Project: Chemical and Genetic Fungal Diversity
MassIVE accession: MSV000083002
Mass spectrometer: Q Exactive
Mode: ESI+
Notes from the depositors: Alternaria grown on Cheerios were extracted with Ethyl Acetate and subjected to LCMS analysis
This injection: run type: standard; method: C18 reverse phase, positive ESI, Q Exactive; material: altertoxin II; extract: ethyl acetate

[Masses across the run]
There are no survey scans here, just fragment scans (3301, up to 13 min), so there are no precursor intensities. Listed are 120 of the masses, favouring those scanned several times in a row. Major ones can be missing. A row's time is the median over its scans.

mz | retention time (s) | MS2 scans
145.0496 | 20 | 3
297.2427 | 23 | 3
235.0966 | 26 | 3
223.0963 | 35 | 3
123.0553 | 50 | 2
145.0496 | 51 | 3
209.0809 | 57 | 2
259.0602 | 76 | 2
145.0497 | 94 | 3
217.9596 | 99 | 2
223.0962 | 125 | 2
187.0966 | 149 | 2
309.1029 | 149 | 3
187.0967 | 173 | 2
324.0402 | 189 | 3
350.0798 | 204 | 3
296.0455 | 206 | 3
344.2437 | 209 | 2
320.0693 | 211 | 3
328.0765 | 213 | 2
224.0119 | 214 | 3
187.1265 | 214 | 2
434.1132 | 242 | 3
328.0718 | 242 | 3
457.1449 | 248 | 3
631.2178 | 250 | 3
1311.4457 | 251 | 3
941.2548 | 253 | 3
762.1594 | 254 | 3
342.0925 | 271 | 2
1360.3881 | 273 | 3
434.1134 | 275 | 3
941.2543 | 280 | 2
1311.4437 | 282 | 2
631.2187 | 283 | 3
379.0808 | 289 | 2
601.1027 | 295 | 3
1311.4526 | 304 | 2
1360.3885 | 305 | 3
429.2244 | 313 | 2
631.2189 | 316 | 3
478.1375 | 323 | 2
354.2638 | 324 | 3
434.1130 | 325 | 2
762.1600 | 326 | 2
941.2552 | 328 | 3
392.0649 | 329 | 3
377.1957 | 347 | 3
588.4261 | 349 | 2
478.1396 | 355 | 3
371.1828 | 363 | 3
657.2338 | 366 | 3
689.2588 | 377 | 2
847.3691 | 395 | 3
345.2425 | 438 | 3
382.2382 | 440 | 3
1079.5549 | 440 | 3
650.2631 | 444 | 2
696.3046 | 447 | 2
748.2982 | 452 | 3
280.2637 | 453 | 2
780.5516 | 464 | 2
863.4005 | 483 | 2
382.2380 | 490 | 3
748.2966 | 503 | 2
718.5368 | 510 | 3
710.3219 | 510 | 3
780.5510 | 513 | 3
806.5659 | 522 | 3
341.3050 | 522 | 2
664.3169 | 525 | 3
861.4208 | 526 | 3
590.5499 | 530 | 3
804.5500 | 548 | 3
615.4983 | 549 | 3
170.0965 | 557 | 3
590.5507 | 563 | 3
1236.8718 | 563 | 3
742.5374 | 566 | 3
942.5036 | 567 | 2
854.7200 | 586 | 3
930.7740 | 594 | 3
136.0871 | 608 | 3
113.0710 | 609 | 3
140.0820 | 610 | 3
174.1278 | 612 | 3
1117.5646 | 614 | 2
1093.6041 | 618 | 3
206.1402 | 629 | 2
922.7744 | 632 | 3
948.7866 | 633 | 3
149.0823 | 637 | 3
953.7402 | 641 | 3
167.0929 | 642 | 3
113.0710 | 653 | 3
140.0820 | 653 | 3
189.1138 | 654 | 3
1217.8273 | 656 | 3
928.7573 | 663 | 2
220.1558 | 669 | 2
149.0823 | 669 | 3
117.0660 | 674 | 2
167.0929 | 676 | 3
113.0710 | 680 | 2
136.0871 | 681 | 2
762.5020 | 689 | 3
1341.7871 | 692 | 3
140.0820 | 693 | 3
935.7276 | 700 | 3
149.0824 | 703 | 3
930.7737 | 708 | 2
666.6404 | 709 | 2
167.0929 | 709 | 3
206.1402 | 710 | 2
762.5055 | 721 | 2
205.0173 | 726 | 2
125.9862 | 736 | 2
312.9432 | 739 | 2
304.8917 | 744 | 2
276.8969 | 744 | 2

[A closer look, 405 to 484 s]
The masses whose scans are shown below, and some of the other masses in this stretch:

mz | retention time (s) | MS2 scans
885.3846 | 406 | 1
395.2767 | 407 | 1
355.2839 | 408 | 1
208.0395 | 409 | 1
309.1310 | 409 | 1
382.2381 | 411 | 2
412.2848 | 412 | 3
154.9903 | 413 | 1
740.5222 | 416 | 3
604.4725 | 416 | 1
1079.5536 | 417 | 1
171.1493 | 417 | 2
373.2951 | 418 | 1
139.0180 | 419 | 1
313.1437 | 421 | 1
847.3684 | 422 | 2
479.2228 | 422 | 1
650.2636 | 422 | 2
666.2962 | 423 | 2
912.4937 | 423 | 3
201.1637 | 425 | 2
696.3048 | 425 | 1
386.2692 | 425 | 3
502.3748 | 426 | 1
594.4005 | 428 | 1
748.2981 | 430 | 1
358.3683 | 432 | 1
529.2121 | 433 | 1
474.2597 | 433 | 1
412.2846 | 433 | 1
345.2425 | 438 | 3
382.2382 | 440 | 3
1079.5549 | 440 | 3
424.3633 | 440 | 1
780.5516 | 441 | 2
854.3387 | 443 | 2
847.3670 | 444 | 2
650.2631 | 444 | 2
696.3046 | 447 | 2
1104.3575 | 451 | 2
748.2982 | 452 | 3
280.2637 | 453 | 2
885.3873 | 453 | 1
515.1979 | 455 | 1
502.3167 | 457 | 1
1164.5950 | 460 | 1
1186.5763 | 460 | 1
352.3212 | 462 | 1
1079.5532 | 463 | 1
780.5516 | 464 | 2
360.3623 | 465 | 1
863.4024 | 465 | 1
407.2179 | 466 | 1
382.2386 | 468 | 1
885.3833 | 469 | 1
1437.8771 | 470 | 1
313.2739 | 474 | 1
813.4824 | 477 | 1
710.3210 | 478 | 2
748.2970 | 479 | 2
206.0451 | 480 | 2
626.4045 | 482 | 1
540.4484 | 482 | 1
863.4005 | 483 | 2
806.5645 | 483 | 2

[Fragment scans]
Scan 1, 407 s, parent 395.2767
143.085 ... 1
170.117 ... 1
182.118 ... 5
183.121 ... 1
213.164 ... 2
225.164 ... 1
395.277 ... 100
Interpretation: Best ion formula, uncertain: C21H40NaO5+. A better scan would help confirm this.

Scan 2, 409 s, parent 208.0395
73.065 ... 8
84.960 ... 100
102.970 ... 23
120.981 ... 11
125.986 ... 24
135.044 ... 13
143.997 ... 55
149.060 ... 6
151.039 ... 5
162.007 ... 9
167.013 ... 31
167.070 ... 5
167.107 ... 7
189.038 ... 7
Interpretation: Probably not a sample metabolite as such: calcium adduct ion, CaC7H10N3O2+. A better scan would help confirm this. (p = 0.79)

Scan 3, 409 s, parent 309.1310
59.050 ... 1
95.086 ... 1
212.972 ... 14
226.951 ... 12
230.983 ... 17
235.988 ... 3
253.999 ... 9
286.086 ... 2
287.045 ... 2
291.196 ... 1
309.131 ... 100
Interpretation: Best ion formula, uncertain: C14H22NaO6+. A better scan would help confirm this.

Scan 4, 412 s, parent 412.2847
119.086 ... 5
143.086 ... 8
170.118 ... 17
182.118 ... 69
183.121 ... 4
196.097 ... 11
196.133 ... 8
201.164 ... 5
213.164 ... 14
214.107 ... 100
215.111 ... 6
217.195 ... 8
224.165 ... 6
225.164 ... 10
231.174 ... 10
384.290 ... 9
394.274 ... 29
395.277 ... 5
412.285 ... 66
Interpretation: The ion is C26H38NO3+. (p = 0.99).
Peak assignments:
  m/z 412.285 precursor
  m/z 394.274 C26H36NO2+ (loss of H2O)
  m/z 384.290 C25H38NO2+ (loss of CO)
  m/z 231.174 C16H23O+
  m/z 225.164 C17H21+
  m/z 224.165 C13H22NO2+
  m/z 217.195 C16H25+
  m/z 213.164 C16H21+
  m/z 201.164 C15H21+
  m/z 196.133 C11H18NO2+
  m/z 196.097 C10H14NO3+
  m/z 182.118 C10H16NO2+
  m/z 170.118 C9H16NO2+
  m/z 143.086 C11H11+
  m/z 119.086 C9H11+

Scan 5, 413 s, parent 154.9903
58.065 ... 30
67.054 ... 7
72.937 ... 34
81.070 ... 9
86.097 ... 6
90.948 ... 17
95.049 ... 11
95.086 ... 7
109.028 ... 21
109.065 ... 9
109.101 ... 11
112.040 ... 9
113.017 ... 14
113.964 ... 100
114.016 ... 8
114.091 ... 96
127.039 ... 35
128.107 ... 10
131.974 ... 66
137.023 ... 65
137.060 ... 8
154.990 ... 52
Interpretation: Probably not a sample metabolite as such: iron adduct ion, FeC4H7N2O+. (p = 0.93)

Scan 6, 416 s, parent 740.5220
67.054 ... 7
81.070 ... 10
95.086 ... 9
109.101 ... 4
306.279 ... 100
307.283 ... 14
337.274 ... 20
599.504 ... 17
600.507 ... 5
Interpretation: C41H75NO8P+; most likely C41H74NO8P as [M+H]+. No structure assigned. (p = 0.99).
Peak assignments:
  m/z 599.504 C39H67O4+
  m/z 337.274 C21H37O3+
  m/z 306.279 C20H36NO+
  m/z 109.101 C8H13+
  m/z 95.086 C7H11+
  m/z 81.070 C6H9+
  m/z 67.054 C5H7+

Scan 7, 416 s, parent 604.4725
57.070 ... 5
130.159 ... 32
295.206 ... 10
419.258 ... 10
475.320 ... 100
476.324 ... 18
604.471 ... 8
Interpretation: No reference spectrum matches. Candidate ion formulas, none certain: C40H62NO3+, score 0.63. Assuming C40H62NO3+: peaks explained: 475.320 C32H43O3+, 419.258 C28H35O3+, 295.206 C21H27O+, 130.159 C8H20N+, 57.070 C4H9+.

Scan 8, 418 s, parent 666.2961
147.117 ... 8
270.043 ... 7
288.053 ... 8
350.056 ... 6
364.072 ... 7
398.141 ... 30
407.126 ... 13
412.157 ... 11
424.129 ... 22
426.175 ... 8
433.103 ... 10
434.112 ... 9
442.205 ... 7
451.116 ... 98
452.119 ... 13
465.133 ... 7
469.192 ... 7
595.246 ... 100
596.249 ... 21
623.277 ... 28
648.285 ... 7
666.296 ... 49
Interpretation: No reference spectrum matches. No formula scored well. By mass alone: 147.117 C11H15+.

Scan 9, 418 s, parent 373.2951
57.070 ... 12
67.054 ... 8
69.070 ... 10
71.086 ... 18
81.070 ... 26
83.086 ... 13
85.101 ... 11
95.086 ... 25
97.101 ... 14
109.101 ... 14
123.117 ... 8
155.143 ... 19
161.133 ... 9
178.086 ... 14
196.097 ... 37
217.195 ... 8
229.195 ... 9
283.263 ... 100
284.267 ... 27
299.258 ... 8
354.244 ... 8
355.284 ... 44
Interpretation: Tentatively the lipid MG 18:1;O (C21H40O5, [M+H]+). (p = 0.73).
Peak assignments:
  m/z 355.284 C21H39O4+ (loss of H2O)
  m/z 299.258 C18H35O3+ (loss of C3H6O2)
  m/z 283.263 C18H35O2+ (loss of C3H6O3)
  m/z 161.133 C12H17+
  m/z 155.143 C10H19O+
  m/z 123.117 C9H15+
  m/z 109.101 C8H13+
  m/z 97.101 C7H13+
  m/z 95.086 C7H11+
  m/z 85.101 C6H13+
  m/z 83.086 C6H11+
  m/z 81.070 C6H9+
  m/z 71.086 C5H11+
  m/z 69.070 C5H9+
  m/z 67.054 C5H7+
  m/z 57.070 C4H9+

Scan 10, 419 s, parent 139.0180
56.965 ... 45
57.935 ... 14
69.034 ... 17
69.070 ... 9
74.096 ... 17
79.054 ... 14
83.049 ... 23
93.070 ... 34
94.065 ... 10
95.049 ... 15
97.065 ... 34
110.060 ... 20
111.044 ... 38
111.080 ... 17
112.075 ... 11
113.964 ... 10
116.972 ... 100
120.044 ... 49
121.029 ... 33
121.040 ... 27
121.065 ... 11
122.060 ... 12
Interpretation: Probably not a sample metabolite as such: calcium adduct ion, CaC4H7N2O+. A better scan would help confirm this. (p = 0.77)

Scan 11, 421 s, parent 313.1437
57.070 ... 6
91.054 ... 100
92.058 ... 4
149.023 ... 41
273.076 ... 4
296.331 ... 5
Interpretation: The ion is C19H21O4+. (p = 1.00).
Peak assignments:
  m/z 149.023 C8H5O3+
  m/z 91.054 C7H7+
  m/z 57.070 C4H9+

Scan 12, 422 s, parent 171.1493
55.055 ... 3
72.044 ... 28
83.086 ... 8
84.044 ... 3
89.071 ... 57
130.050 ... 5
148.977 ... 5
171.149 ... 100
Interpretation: [M+H]+ of C9H18N2O; best candidate, uncertain: 3-Cyclohexyl-1,1-dimethylurea, CN(C)C(=O)NC1CCCCC1. (p = 0.64).
Chance of each structure for C9H18N2O [M+H]+:
  0.64 3-Cyclohexyl-1,1-dimethylurea, CN(C)C(=O)NC1CCCCC1
  0.36 none of these
Peak assignments:
  m/z 171.149 precursor
  m/z 89.071 C3H9N2O+ (loss of C6H10)
  m/z 84.044 C4H6NO+ (loss of C5H13N)
  m/z 83.086 C6H11+ (loss of C3H8N2O)
  m/z 72.044 C3H6NO+ (loss of C6H13N)
  m/z 55.055 C4H7+

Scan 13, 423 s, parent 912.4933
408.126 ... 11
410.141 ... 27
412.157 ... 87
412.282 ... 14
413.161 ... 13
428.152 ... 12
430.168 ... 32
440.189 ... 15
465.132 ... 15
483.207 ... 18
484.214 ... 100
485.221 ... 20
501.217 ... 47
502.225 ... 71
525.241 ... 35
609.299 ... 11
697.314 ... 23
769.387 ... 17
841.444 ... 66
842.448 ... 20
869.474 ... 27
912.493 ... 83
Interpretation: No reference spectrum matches. No formula scored well.

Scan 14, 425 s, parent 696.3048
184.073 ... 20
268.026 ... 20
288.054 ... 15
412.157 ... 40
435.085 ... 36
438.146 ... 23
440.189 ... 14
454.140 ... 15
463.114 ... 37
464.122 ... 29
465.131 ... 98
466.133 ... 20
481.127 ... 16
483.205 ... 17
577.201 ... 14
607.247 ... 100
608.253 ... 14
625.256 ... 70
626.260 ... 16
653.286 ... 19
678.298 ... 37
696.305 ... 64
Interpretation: Ion C39H46F3NO5P+; neutral C39H45F3NO5P, RDBE 17; structure open.
Peak assignments:
  m/z 696.305 precursor
  m/z 678.298 C39H44F3NO4P+ (loss of H2O)
  m/z 653.286 C37H43F3NO4P+•
  m/z 577.201 C33H31F3NO3P+•
  m/z 464.122 C26H21F2NO3P+
  m/z 454.140 C22H24F3NO4P+
  m/z 288.054 C15H13O4P+•
  m/z 184.073 C5H15NO4P+

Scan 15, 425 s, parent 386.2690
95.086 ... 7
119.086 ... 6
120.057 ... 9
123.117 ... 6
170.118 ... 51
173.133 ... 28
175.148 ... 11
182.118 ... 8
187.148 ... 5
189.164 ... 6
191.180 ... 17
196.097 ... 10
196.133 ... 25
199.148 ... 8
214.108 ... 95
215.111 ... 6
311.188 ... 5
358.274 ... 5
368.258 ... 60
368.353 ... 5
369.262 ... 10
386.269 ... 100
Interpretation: C24H36NO3+; most likely C24H35NO3 as [M+H]+. No structure assigned. (p = 0.91).
Peak assignments:
  m/z 386.269 precursor
  m/z 368.258 C24H34NO2+ (loss of H2O)
  m/z 358.274 C23H36NO2+ (loss of CO)
  m/z 199.148 C15H19+
  m/z 196.133 C11H18NO2+
  m/z 196.097 C10H14NO3+
  m/z 191.180 C14H23+
  m/z 189.164 C14H21+
  m/z 187.148 C14H19+
  m/z 182.118 C10H16NO2+
  m/z 175.148 C13H19+
  m/z 173.133 C13H17+
  m/z 170.118 C9H16NO2+
  m/z 123.117 C9H15+
  m/z 120.057 C8H8O+•
  m/z 119.086 C9H11+
  m/z 95.086 C7H11+

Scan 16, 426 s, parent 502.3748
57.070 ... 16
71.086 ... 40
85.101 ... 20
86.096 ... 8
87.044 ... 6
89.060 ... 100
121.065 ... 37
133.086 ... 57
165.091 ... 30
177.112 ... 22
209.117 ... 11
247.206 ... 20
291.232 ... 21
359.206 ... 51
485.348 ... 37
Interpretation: C27H52NO7+; most likely C27H48O7 as [M+NH4]+. No structure assigned. (p = 0.97). Class: Benzene and substituted derivatives.
Chance of each structure for C27H48O7 [M+NH4]+:
  0.21 CCCCCCC(C)(C)c1ccc(OCCOCCOCCOCCOCCOCCO)cc1
  0.14 CCCCCCCCCc1ccc(OCCOCCOCCOCCOCCOCCO)cc1
  0.65 none of these
Peak assignments:
  m/z 485.348 C27H49O7+ (loss of NH3)
  m/z 359.206 C18H31O7+
  m/z 247.206 C17H27O+
  m/z 209.117 C12H17O3+
  m/z 165.091 C10H13O2+
  m/z 121.065 C8H9O+
  m/z 87.044 C4H7O2+
  m/z 85.101 C6H13+
  m/z 71.086 C5H11+
  m/z 57.070 C4H9+

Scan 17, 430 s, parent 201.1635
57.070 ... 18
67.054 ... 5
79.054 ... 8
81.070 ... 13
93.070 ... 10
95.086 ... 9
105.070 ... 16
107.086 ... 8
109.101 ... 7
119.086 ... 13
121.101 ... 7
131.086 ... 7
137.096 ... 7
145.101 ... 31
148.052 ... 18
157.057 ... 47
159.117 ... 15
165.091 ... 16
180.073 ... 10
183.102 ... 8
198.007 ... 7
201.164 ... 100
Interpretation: Best ion formula, uncertain: C15H21+. (p = 0.76).
Peak assignments:
  m/z 201.164 precursor
  m/z 159.117 C12H15+ (loss of C3H6)
  m/z 145.101 C11H13+ (loss of C4H8)
  m/z 131.086 C10H11+ (loss of C5H10)
  m/z 121.101 C9H13+ (loss of C6H8)
  m/z 119.086 C9H11+ (loss of C6H10)
  m/z 109.101 C8H13+ (loss of C7H8)
  m/z 107.086 C8H11+ (loss of C7H10)
  m/z 105.070 C8H9+ (loss of C7H12)
  m/z 95.086 C7H11+
  m/z 93.070 C7H9+
  m/z 81.070 C6H9+
  m/z 79.054 C6H7+
  m/z 67.054 C5H7+
  m/z 57.070 C4H9+

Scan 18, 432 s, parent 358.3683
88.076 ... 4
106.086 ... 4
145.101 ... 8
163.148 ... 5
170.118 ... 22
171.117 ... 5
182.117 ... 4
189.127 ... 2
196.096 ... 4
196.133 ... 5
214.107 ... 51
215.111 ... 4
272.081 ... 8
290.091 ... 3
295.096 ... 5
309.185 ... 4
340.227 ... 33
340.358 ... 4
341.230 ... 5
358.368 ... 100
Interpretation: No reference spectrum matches. No formula scored well. By mass alone: 145.101 C11H13+, 106.086 C4H12NO2+, 88.076 C4H10NO+.

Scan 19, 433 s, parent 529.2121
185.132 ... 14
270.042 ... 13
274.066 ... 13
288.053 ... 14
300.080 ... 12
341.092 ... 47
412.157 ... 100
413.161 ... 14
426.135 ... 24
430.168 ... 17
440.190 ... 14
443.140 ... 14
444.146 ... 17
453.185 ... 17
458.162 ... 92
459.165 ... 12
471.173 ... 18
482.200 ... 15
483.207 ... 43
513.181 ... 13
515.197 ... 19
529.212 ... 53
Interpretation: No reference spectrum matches. Candidate ion formulas, none certain: C34H29N2O4+, score 0.79. Top candidate: [M+H]+ of C34H28N2O4. Assuming C34H29N2O4+: peaks explained: 515.197 C33H27N2O4+, 513.181 C33H25N2O4+, 483.207 C33H27N2O2+, 453.185 C33H25O2+, 443.140 C29H19N2O3+, 341.092 C21H13N2O3+, 185.132 C14H17+. Mass differences fit CH2O2 to 483.207.

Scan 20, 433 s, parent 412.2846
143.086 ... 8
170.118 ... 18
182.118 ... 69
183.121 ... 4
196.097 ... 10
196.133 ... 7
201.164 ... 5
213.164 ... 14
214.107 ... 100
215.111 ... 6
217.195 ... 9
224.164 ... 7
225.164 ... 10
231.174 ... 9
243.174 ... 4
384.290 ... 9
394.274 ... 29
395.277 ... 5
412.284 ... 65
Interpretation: The ion is C26H38NO3+. (p = 0.99).
Peak assignments:
  m/z 412.284 precursor
  m/z 394.274 C26H36NO2+ (loss of H2O)
  m/z 384.290 C25H38NO2+ (loss of CO)
  m/z 243.174 C17H23O+
  m/z 231.174 C16H23O+
  m/z 225.164 C17H21+
  m/z 224.164 C13H22NO2+
  m/z 217.195 C16H25+
  m/z 213.164 C16H21+
  m/z 201.164 C15H21+
  m/z 196.133 C11H18NO2+
  m/z 196.097 C10H14NO3+
  m/z 182.118 C10H16NO2+
  m/z 170.118 C9H16NO2+
  m/z 143.086 C11H11+

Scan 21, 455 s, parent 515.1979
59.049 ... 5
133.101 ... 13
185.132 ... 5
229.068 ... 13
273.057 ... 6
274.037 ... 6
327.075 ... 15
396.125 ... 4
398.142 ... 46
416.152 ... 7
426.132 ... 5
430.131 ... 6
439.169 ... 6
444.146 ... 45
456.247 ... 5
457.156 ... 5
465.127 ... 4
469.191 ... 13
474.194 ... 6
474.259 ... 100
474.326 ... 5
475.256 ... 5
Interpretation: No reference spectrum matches. No formula scored well. By mass alone: 133.101 C10H13+, 59.049 C3H7O+.

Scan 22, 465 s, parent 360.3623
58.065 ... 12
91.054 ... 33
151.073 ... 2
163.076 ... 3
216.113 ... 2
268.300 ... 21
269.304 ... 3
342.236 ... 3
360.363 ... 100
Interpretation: Cetalkonium, CCCCCCCCCCCCCCCC[N+](C)(C)Cc1ccccc1 or a close isomer (C25H46N, [M]+). (p = 0.96).
Peak assignments:
  m/z 360.363 precursor
  m/z 268.300 C18H38N+ (loss of C7H8)
  m/z 91.054 C7H7+
  m/z 58.065 C3H8N+

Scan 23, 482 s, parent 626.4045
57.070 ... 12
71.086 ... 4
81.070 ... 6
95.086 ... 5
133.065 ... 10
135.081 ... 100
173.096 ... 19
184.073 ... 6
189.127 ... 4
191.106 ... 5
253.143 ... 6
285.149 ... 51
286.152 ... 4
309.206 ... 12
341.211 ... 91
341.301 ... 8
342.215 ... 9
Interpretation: C37H56NO7+; most likely C37H52O7 as [M+NH4]+. No structure assigned. (p = 0.92).
Peak assignments:
  m/z 341.211 C22H29O3+
  m/z 309.206 C18H29O4+
  m/z 285.149 C18H21O3+
  m/z 253.143 C14H21O4+
  m/z 191.106 C12H15O2+
  m/z 189.127 C13H17O+
  m/z 173.096 C12H13O+
  m/z 135.081 C9H11O+
  m/z 133.065 C9H9O+
  m/z 95.086 C7H11+
  m/z 81.070 C6H9+
  m/z 71.086 C5H11+
  m/z 57.070 C4H9+

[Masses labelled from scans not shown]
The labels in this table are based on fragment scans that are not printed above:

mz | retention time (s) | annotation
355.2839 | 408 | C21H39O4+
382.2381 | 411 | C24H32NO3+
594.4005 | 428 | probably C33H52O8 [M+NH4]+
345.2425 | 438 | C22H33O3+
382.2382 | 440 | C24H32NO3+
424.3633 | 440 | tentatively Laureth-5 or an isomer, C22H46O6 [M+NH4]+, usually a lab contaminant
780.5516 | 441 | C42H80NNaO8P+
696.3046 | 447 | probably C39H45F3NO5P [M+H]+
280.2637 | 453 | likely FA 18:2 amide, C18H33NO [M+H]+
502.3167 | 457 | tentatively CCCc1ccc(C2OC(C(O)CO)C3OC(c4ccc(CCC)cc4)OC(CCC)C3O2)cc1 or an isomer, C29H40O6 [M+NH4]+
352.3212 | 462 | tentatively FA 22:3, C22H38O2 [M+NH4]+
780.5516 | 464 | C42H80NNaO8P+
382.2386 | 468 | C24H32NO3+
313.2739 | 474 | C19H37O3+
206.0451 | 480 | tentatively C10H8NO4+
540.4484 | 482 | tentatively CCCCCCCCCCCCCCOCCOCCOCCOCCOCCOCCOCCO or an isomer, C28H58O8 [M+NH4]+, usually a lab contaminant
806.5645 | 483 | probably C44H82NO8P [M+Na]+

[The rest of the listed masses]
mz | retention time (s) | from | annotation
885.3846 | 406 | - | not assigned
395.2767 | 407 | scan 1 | tentatively C21H40NaO5+
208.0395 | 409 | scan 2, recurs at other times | probably a calcium adduct ion (perhaps background, or a peak's tail)
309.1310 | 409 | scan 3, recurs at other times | tentatively C14H22NaO6+ (perhaps background, or a peak's tail)
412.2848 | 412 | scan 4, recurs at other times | C26H38NO3+ (perhaps background, or a peak's tail)
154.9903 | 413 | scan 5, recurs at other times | probably an iron adduct ion (perhaps background, or a peak's tail)
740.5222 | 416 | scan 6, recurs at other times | probably C41H74NO8P [M+H]+ (perhaps background, or a peak's tail)
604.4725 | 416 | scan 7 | not assigned
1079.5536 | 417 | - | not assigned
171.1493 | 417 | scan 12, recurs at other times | tentatively 3-Cyclohexyl-1,1-dimethylurea, C9H18N2O [M+H]+ (perhaps background, or a peak's tail)
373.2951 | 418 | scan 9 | tentatively MG 18:1;O, C21H40O5 [M+H]+
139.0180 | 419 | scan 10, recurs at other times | probably a calcium adduct ion (perhaps background, or a peak's tail)
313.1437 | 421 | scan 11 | C19H21O4+
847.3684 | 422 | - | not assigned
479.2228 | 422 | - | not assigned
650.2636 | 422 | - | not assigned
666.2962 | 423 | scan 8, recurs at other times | not assigned (perhaps background, or a peak's tail)
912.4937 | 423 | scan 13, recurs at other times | not assigned (perhaps background, or a peak's tail)
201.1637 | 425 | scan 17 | tentatively C15H21+
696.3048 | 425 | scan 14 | C39H46F3NO5P+
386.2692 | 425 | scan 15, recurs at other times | probably C24H35NO3 [M+H]+ (perhaps background, or a peak's tail)
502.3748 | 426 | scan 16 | probably C27H48O7 [M+NH4]+
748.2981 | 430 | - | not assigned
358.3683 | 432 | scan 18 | not assigned
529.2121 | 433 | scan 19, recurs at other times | not assigned (perhaps background, or a peak's tail)
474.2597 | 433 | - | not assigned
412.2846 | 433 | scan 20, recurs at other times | C26H38NO3+ (perhaps background, or a peak's tail)
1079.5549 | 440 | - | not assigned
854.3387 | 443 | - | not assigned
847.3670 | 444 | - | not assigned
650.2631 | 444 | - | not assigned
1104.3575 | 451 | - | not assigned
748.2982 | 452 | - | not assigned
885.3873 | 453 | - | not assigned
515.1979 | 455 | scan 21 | not assigned
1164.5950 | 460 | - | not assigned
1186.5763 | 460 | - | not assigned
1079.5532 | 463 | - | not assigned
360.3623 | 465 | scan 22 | Cetalkonium or an isomer, C25H46N [M]+, usually a lab contaminant
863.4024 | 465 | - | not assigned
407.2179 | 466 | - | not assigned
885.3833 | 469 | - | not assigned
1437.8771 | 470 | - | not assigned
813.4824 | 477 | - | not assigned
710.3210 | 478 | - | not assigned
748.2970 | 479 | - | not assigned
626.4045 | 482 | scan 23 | probably C37H52O7 [M+NH4]+
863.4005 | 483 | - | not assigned